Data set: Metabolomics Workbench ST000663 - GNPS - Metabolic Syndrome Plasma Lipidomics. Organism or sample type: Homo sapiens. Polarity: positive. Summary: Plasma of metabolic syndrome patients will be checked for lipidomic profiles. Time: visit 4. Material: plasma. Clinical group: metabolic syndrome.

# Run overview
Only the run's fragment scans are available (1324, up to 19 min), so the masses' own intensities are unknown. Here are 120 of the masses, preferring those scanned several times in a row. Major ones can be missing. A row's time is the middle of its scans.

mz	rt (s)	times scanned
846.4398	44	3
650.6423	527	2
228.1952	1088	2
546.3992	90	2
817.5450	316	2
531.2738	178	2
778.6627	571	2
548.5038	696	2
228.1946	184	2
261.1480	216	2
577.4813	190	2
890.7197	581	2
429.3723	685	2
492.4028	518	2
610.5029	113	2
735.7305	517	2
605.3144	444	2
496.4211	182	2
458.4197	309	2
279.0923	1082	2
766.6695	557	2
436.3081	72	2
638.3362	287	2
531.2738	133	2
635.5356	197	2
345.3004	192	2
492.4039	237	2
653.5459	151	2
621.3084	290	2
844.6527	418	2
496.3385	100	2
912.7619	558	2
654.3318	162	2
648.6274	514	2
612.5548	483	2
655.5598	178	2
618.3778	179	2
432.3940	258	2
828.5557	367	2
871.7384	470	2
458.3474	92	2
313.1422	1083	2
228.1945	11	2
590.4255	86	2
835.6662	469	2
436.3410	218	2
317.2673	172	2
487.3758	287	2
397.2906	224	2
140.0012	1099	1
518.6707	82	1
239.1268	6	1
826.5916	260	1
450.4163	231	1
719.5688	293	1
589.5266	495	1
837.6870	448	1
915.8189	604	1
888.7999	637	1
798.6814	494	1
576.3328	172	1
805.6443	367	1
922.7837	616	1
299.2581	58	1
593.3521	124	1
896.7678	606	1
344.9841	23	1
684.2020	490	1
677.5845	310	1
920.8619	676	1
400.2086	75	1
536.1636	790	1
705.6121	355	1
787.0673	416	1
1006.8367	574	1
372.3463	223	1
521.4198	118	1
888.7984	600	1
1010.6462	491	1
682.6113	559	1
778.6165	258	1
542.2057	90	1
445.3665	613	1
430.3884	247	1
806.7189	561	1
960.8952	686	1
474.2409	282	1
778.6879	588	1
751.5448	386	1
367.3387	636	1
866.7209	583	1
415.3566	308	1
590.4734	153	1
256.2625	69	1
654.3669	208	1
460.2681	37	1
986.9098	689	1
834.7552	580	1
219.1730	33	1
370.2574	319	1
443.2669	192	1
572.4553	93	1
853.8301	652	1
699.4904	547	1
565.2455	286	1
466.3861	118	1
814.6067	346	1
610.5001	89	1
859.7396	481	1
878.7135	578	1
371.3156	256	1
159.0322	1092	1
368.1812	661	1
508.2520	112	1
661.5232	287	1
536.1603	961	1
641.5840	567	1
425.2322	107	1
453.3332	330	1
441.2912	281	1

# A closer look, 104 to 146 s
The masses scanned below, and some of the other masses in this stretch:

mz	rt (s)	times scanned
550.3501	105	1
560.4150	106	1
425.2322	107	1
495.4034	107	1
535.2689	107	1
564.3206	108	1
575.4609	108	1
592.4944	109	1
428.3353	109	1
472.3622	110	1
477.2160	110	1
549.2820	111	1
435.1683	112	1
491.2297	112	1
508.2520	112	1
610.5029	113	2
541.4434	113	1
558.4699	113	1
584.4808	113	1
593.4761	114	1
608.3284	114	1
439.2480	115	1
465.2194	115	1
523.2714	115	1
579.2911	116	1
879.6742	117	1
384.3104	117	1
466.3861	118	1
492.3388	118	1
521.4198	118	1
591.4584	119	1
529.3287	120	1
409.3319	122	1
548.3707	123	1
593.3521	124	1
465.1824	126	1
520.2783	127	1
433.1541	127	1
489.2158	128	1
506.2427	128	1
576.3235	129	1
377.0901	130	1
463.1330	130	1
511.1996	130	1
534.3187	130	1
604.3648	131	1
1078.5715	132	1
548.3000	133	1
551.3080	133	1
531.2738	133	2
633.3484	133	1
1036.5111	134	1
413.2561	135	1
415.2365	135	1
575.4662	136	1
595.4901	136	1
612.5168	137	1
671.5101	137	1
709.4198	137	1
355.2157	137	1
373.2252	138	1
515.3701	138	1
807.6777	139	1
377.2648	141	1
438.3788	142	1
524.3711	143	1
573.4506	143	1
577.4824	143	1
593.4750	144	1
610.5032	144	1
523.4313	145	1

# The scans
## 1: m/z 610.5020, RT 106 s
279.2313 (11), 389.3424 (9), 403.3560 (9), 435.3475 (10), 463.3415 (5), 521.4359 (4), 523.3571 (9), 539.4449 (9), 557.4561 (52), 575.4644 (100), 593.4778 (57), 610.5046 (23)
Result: Ion C36H68NO6+, likely [M+NH4]+ of C36H64O6; structure open.
Fragment ions: m/z 610.5046 C36H68NO6+ precursor | m/z 593.4778 C36H65O6+ (loss of NH3) | m/z 575.4644 C36H63O5+ (loss of H2O + NH3) | m/z 557.4561 C36H61O4+ (loss of 2 H2O + NH3) | m/z 539.4449 C36H59O3+ | m/z 521.4359 C36H57O2+ | m/z 435.3475 C27H47O4+ | m/z 403.3560 C27H47O2+ | m/z 389.3424 C26H45O2+ | m/z 279.2313 C18H31O2+

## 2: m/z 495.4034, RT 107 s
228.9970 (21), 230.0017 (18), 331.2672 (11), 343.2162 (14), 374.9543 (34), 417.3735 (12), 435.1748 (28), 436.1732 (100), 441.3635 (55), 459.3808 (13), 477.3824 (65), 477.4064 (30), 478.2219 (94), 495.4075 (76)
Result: Ion formula probably C30H55O5+. This scan alone may not settle the call. Much of the strong signal is not assigned to this ion.

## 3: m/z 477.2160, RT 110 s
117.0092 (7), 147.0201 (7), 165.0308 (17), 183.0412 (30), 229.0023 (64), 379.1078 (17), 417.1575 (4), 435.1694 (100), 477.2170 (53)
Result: Ion formula probably C22H39O7P2+. Likely class: Benzene and substituted derivatives.
Fragment ions: m/z 477.2170 C22H39O7P2+ precursor | m/z 435.1694 C19H33O7P2+ (loss of C3H6) | m/z 417.1575 C19H31O6P2+ (loss of C3H8O) | m/z 379.1078 C15H25O7P2+ (loss of C7H14) | m/z 229.0023 C5H11O6P2+ | m/z 165.0308 C5H10O4P+ | m/z 147.0201 C5H8O3P+

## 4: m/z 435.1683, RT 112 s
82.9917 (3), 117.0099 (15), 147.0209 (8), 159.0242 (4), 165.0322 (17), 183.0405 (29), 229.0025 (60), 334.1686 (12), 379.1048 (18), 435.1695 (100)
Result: Ion C19H33O7P2+, likely [M+H]+ of C19H32O7P2; structure open.
Possible structures for C19H32O7P2 [M+H]+ (probability): CC(C)(C)c1ccc(OP2OCC(CO)(COP(O)O)CO2)c(C(C)(C)C)c1 (in silico): 18% | not listed: 82%
Fragment ions: m/z 435.1695 C19H33O7P2+ precursor | m/z 379.1048 C15H25O7P2+ (loss of C4H8) | m/z 334.1686 C19H27O3P+• | m/z 229.0025 C5H11O6P2+ | m/z 165.0322 C5H10O4P+ | m/z 147.0209 C5H8O3P+

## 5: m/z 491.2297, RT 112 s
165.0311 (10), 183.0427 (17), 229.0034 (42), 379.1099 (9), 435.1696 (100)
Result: Ion formula probably C23H41O7P2+. Likely class: Benzene and substituted derivatives.
Fragment ions: m/z 435.1696 C19H33O7P2+ (loss of C4H8) | m/z 229.0034 C5H11O6P2+ | m/z 165.0311 C5H10O4P+

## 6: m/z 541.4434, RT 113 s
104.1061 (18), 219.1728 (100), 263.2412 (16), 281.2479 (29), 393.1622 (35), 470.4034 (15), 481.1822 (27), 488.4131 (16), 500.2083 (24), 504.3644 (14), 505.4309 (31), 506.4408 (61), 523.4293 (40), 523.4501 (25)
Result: Ion formula probably C32H61O6+. Another ion of the same compound would help confirm this.

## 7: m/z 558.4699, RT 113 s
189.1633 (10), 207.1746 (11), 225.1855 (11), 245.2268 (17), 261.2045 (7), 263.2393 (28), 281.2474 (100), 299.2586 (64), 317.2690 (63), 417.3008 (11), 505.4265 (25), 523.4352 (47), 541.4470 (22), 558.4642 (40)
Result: Ion formula probably C32H64NO6+.
Fragment ions: m/z 541.4470 C32H61O6+ (loss of NH3) | m/z 523.4352 C32H59O5+ (loss of H2O + NH3) | m/z 505.4265 C32H57O4+ (loss of 2 H2O + NH3) | m/z 317.2690 C18H37O4+ | m/z 299.2586 C18H35O3+ | m/z 281.2474 C18H33O2+ | m/z 261.2045 C14H29O4+ | m/z 245.2268 C18H29+ | m/z 225.1855 C14H25O2+ | m/z 207.1746 C14H23O+ | m/z 189.1633 C14H21+

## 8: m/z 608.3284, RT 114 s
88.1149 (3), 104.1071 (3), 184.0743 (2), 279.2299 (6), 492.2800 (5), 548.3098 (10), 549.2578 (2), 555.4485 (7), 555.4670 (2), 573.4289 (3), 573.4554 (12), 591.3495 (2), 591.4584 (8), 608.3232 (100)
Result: Neutral losses: C3H9N to 549.2578, C2H4O2 to 548.3098. By mass alone: 104.1071 C5H14NO+.

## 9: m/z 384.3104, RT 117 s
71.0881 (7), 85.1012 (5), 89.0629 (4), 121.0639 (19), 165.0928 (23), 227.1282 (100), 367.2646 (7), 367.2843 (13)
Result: Neutral losses: NH3 to 367.2843. Formula candidates: C22H42NO4+ 0.91. Assuming C22H42NO4+: assigned ions: 367.2843 C22H39O4+, 227.1282 C12H19O4+, 121.0639 C8H9O+, 85.1012 C6H13+.

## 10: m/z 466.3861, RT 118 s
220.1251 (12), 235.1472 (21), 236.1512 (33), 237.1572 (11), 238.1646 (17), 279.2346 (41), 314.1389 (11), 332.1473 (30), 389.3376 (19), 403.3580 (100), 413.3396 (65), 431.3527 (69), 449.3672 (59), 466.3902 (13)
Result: A weak lead: FA 28:4;O2, C28H48O4, [M+NH4]+. This scan alone may not settle the call.
Fragment ions: m/z 466.3902 C28H52NO4+ precursor | m/z 431.3527 C28H47O3+ (loss of H2O + NH3) | m/z 413.3396 C28H45O2+ (loss of 2 H2O + NH3) | m/z 403.3580 C27H47O2+ (loss of CH5NO2) | m/z 235.1472 C18H19+

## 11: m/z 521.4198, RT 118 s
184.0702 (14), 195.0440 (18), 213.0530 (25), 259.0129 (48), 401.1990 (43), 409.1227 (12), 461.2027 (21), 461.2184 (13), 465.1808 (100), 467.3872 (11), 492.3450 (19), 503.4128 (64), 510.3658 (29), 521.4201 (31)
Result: Ion formula probably C32H57O5+. This scan alone may not settle the call. Much of the strong signal is not assigned to this ion.

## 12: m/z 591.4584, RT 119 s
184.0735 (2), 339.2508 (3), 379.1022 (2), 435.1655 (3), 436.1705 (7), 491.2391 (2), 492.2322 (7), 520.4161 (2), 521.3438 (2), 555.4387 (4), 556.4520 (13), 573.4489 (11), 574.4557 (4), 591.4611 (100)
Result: Ion formula probably C36H63O6+. This scan alone may not settle the call.
Fragment ions: m/z 591.4611 C36H63O6+ precursor | m/z 574.4557 C36H62O5+• | m/z 573.4489 C36H61O5+ (loss of H2O) | m/z 556.4520 C36H60O4+• | m/z 555.4387 C36H59O4+ (loss of 2 H2O) | m/z 520.4161 C32H56O5+•

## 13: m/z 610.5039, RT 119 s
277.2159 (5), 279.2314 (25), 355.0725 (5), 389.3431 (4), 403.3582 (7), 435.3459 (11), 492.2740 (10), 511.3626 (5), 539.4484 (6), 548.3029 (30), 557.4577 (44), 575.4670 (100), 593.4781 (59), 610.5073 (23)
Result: Ion C36H68NO6+, likely [M+NH4]+ of C36H64O6; structure open.
Fragment ions: m/z 610.5073 C36H68NO6+ precursor | m/z 593.4781 C36H65O6+ (loss of NH3) | m/z 575.4670 C36H63O5+ (loss of H2O + NH3) | m/z 557.4577 C36H61O4+ (loss of 2 H2O + NH3) | m/z 539.4484 C36H59O3+ | m/z 435.3459 C27H47O4+ | m/z 403.3582 C27H47O2+ | m/z 389.3431 C26H45O2+ | m/z 279.2314 C18H31O2+ | m/z 277.2159 C18H29O2+

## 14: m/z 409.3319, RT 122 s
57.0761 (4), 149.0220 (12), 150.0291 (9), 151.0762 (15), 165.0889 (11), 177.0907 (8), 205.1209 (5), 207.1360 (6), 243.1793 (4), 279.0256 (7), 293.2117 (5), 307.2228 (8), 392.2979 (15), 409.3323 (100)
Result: Ion formula probably C25H45O4+. This scan alone may not settle the call.

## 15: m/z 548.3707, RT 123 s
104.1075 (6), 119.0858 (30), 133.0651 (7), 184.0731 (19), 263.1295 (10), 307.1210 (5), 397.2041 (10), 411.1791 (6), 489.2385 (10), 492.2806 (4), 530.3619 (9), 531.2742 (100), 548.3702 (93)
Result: Composition C28H55NO7P+; not identified further.

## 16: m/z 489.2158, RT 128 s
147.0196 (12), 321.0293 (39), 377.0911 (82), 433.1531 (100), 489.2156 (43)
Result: Ion formula probably C23H39O7P2+. Another ion of the same compound would help confirm this.
Fragment ions: m/z 489.2156 C23H39O7P2+ precursor | m/z 433.1531 C19H31O7P2+ (loss of C4H8) | m/z 377.0911 C15H23O7P2+ | m/z 321.0293 C11H15O7P2+ | m/z 147.0196 C5H8O3P+

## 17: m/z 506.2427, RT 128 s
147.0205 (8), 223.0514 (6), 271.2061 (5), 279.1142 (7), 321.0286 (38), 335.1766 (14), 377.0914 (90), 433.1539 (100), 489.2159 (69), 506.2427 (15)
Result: Ion C23H42NO7P2+, likely [M+NH4]+ of C23H38O7P2; structure open.
Possible structures for C23H38O7P2 [M+NH4]+ (probability): CC(C)(C)c1cc(C(C)(C)C)c(OP2OCC3(CO2)COP(=O)(O)OC3)c(C(C)(C)C)c1 (in silico): 18% | not listed: 82%
Fragment ions: m/z 506.2427 C23H42NO7P2+ precursor | m/z 489.2159 C23H39O7P2+ (loss of NH3) | m/z 433.1539 C19H31O7P2+ (loss of C4H11N) | m/z 377.0914 C15H23O7P2+ | m/z 321.0286 C11H15O7P2+ | m/z 271.2061 C19H27O+ | m/z 223.0514 C11H12O3P+ | m/z 147.0205 C5H8O3P+

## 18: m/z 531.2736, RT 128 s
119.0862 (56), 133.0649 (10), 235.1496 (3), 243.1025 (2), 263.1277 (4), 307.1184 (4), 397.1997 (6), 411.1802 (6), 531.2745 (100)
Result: Ion formula probably C33H39O6+. Another ion of the same compound would help confirm this.
Fragment ions: m/z 531.2745 C33H39O6+ precursor | m/z 411.1802 C24H27O6+ | m/z 397.1997 C24H29O5+ | m/z 307.1184 C16H19O6+ | m/z 263.1277 C15H19O4+ | m/z 243.1025 C15H15O3+ | m/z 235.1496 C18H19+ | m/z 133.0649 C9H9O+ | m/z 119.0862 C9H11+

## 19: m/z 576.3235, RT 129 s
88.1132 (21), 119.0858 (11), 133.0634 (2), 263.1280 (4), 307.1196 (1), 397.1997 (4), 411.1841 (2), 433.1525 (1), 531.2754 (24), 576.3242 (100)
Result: By mass alone: 119.0858 C9H11+, 88.1132 C5H14N+.

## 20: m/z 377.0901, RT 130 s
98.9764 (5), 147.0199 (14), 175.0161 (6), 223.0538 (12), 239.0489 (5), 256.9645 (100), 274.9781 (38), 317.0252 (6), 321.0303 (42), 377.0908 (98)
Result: Reads as iron adduct ion (FeC17H23NO5+).

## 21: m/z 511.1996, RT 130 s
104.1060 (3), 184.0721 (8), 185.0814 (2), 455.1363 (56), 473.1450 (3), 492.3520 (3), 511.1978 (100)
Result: Comes out with scan 17, and the two masses fit one molecule, C23H38O7P2, as [M+NH4]+ there and [M+Na]+ here. The ion is then C23H38NaO7P2+.
Fragment ions: m/z 511.1978 C23H38NaO7P2+ precursor | m/z 455.1363 C19H30NaO7P2+ (loss of C4H8) | m/z 185.0814 C9H13O4+

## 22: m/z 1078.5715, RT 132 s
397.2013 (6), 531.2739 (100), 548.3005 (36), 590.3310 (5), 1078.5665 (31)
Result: Ion formula probably C66H80NO12+. Another ion of the same compound would help confirm this. Much of the strong signal is not assigned to this ion.

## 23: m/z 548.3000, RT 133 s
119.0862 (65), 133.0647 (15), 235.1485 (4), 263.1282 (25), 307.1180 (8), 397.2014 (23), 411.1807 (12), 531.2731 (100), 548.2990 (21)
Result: Ion C33H42NO6+, likely [M+NH4]+ of C33H38O6; structure open.
Fragment ions: m/z 548.2990 C33H42NO6+ precursor | m/z 531.2731 C33H39O6+ (loss of NH3) | m/z 411.1807 C24H27O6+ | m/z 397.2014 C24H29O5+ | m/z 307.1180 C16H19O6+ | m/z 263.1282 C15H19O4+ | m/z 235.1485 C18H19+ | m/z 133.0647 C9H9O+ | m/z 119.0862 C9H11+

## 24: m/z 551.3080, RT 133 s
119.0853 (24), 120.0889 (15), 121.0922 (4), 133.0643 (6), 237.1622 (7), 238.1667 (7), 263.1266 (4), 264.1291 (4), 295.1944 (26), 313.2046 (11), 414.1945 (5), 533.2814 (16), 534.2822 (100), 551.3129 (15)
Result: Neutral losses: NH3 to 534.2822. By mass alone: 119.0853 C9H11+.

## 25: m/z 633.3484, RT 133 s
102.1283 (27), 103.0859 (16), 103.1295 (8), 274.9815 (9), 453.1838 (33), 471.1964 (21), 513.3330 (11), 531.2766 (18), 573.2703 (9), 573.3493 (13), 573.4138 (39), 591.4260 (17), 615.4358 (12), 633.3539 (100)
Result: By mass alone: 103.0859 C4H11N2O+, 102.1283 C6H16N+.

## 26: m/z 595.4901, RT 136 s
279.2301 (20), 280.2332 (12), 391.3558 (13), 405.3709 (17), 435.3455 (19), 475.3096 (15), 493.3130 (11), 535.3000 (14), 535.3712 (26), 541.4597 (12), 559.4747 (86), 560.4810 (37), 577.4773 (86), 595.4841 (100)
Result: Ion formula probably C36H67O6+.
Fragment ions: m/z 559.4747 C36H63O4+ (loss of 2 H2O) | m/z 541.4597 C36H61O3+ (loss of 3 H2O) | m/z 435.3455 C27H47O4+ | m/z 405.3709 C27H49O2+ | m/z 391.3558 C26H47O2+ | m/z 279.2301 C18H31O2+

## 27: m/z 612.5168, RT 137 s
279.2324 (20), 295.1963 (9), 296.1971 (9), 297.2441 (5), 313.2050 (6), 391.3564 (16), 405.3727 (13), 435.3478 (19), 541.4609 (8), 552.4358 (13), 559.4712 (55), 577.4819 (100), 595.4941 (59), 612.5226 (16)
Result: Ion C36H70NO6+, likely [M+NH4]+ of C36H66O6; structure open.
Fragment ions: m/z 612.5226 C36H70NO6+ precursor | m/z 595.4941 C36H67O6+ (loss of NH3) | m/z 577.4819 C36H65O5+ (loss of H2O + NH3) | m/z 559.4712 C36H63O4+ (loss of 2 H2O + NH3) | m/z 552.4358 C33H60O6+• | m/z 541.4609 C36H61O3+ | m/z 405.3727 C27H49O2+ | m/z 391.3564 C26H47O2+ | m/z 297.2441 C18H33O3+ | m/z 279.2324 C18H31O2+

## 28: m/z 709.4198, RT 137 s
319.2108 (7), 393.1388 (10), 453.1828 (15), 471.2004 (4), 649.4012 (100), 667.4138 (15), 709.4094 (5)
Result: Neutral losses: C2H2O to 667.4138, C2H4O2 to 649.4012.

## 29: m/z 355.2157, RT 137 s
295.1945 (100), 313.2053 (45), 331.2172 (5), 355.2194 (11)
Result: Neutral losses: C2H2O to 313.2053, C2H4O2 to 295.1945. Formula candidates: C17H31N4O2S+ 0.10.

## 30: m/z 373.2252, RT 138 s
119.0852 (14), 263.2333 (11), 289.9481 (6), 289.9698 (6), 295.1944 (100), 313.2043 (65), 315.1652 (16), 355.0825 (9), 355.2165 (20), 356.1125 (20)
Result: Neutral losses: H2O to 355.2165, C2H4O2 to 313.2043. By mass alone: 119.0852 C9H11+. Formula candidates: C18H34N2O4P+ 0.08.

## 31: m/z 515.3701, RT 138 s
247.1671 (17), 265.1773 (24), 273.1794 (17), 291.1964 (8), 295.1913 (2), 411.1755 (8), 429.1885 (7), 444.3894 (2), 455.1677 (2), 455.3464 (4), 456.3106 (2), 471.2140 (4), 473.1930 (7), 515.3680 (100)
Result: Ion formula probably C30H52NaO5+. This scan alone may not settle the call.
Fragment ions: m/z 515.3680 C30H52NaO5+ precursor | m/z 295.1913 C17H27O4+ | m/z 291.1964 C18H27O3+ | m/z 265.1773 C14H26NaO3+ | m/z 247.1671 C14H24NaO2+

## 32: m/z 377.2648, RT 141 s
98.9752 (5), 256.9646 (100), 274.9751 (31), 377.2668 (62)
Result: Ion formula probably C21H38NaO4+. Another ion of the same compound would help confirm this. Much of the strong signal is not assigned to this ion.

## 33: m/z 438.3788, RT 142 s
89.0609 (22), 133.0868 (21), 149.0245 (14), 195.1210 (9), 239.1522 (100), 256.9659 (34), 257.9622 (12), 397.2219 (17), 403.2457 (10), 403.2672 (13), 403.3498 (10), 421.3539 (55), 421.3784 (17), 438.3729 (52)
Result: Neutral losses: NH3 to 421.3539. By mass alone: 133.0868 C6H13O3+.

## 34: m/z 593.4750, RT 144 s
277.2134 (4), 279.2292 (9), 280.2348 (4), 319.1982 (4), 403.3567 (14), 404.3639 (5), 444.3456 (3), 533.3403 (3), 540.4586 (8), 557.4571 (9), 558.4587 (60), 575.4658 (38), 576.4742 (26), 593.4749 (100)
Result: Ion formula probably C36H65O6+. This scan alone may not settle the call.
Fragment ions: m/z 593.4749 C36H65O6+ precursor | m/z 576.4742 C36H64O5+• | m/z 575.4658 C36H63O5+ (loss of H2O) | m/z 557.4571 C36H61O4+ (loss of 2 H2O) | m/z 403.3567 C27H47O2+

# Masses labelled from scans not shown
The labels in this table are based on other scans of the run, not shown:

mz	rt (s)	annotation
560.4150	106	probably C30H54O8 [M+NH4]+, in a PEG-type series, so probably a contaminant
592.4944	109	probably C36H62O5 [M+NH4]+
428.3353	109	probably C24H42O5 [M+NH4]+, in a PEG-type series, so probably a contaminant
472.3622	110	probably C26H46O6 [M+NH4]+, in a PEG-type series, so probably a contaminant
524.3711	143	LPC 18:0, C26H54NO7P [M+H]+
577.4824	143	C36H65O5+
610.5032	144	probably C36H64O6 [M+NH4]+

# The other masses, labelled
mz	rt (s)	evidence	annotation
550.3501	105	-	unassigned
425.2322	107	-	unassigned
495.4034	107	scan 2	tentatively C30H55O5+ (the spectrum may be mixed)
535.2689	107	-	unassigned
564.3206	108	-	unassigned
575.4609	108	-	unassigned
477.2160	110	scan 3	tentatively C22H39O7P2+
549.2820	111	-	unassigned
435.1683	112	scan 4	probably C19H32O7P2 [M+H]+
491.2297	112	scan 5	tentatively C23H41O7P2+
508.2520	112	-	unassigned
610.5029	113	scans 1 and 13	probably C36H64O6 [M+NH4]+
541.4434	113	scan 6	tentatively C32H61O6+
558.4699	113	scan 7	tentatively C32H64NO6+
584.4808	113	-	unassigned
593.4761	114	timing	probably [M+H]+ of the molecule that gives 610.5029 (C36H64O6)
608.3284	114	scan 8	unassigned
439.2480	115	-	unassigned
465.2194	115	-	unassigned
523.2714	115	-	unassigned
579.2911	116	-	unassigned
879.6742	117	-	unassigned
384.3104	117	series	probably an ethoxylated polymer, in a series 44.026 Da apart in neutral mass
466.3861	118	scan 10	tentatively FA 28:4;O2, C28H48O4 [M+NH4]+
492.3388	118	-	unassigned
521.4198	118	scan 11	tentatively C32H57O5+ (the spectrum may be mixed)
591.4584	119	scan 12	tentatively C36H63O6+
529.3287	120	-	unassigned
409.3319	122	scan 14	tentatively C25H45O4+
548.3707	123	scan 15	probably C28H55NO7P+
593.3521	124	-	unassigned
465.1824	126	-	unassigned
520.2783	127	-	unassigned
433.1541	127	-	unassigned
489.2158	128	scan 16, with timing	probably [M+H]+ of the molecule that gives 506.2427 (C23H38O7P2)
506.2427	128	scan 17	probably C23H38O7P2 [M+NH4]+
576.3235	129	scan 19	unassigned
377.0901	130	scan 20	probably an iron adduct ion
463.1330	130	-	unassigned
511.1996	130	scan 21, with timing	probably [M+Na]+ of the molecule that gives 506.2427 (C23H38O7P2)
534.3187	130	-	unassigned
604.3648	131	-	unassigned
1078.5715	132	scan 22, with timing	probably [2M+NH4]+ of the molecule that gives 548.3000 (C33H38O6)
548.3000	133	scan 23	probably C33H38O6 [M+NH4]+
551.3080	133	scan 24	unassigned
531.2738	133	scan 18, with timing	probably [M+H]+ of the molecule that gives 548.3000 (C33H38O6)
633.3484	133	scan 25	unassigned
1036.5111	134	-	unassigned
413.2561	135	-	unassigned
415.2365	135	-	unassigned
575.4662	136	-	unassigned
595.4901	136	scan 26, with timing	probably [M+H]+ of the molecule that gives 612.5168 (C36H66O6)
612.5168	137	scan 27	probably C36H66O6 [M+NH4]+
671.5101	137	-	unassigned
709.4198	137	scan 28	unassigned
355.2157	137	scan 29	unassigned
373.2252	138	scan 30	unassigned
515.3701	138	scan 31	tentatively C30H52NaO5+
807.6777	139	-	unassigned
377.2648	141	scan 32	tentatively C21H38NaO4+ (the spectrum may be mixed)
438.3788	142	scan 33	unassigned
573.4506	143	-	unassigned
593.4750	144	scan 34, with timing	probably [M+H]+ of the molecule that gives 610.5032 (C36H64O6)
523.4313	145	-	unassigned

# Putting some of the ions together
- At 113 s, 2 masses probably come from one molecule, C36H64O6: 610.5029 [M+NH4]+ and 593.4761 [M+H]+.
- At 128 s, 3 masses probably come from one molecule, C23H38O7P2: 506.2427 [M+NH4]+, 489.2158 [M+H]+ and 511.1996 [M+Na]+.
- At 133 s, 3 masses probably come from one molecule, C33H38O6: 548.3000 [M+NH4]+, 531.2738 [M+H]+ and 1078.5715 [2M+NH4]+.
- At 137 s, 2 masses probably come from one molecule, C36H66O6: 612.5168 [M+NH4]+ and 595.4901 [M+H]+.
- At 144 s, 2 masses probably come from one molecule, C36H64O6: 610.5032 [M+NH4]+ and 593.4750 [M+H]+.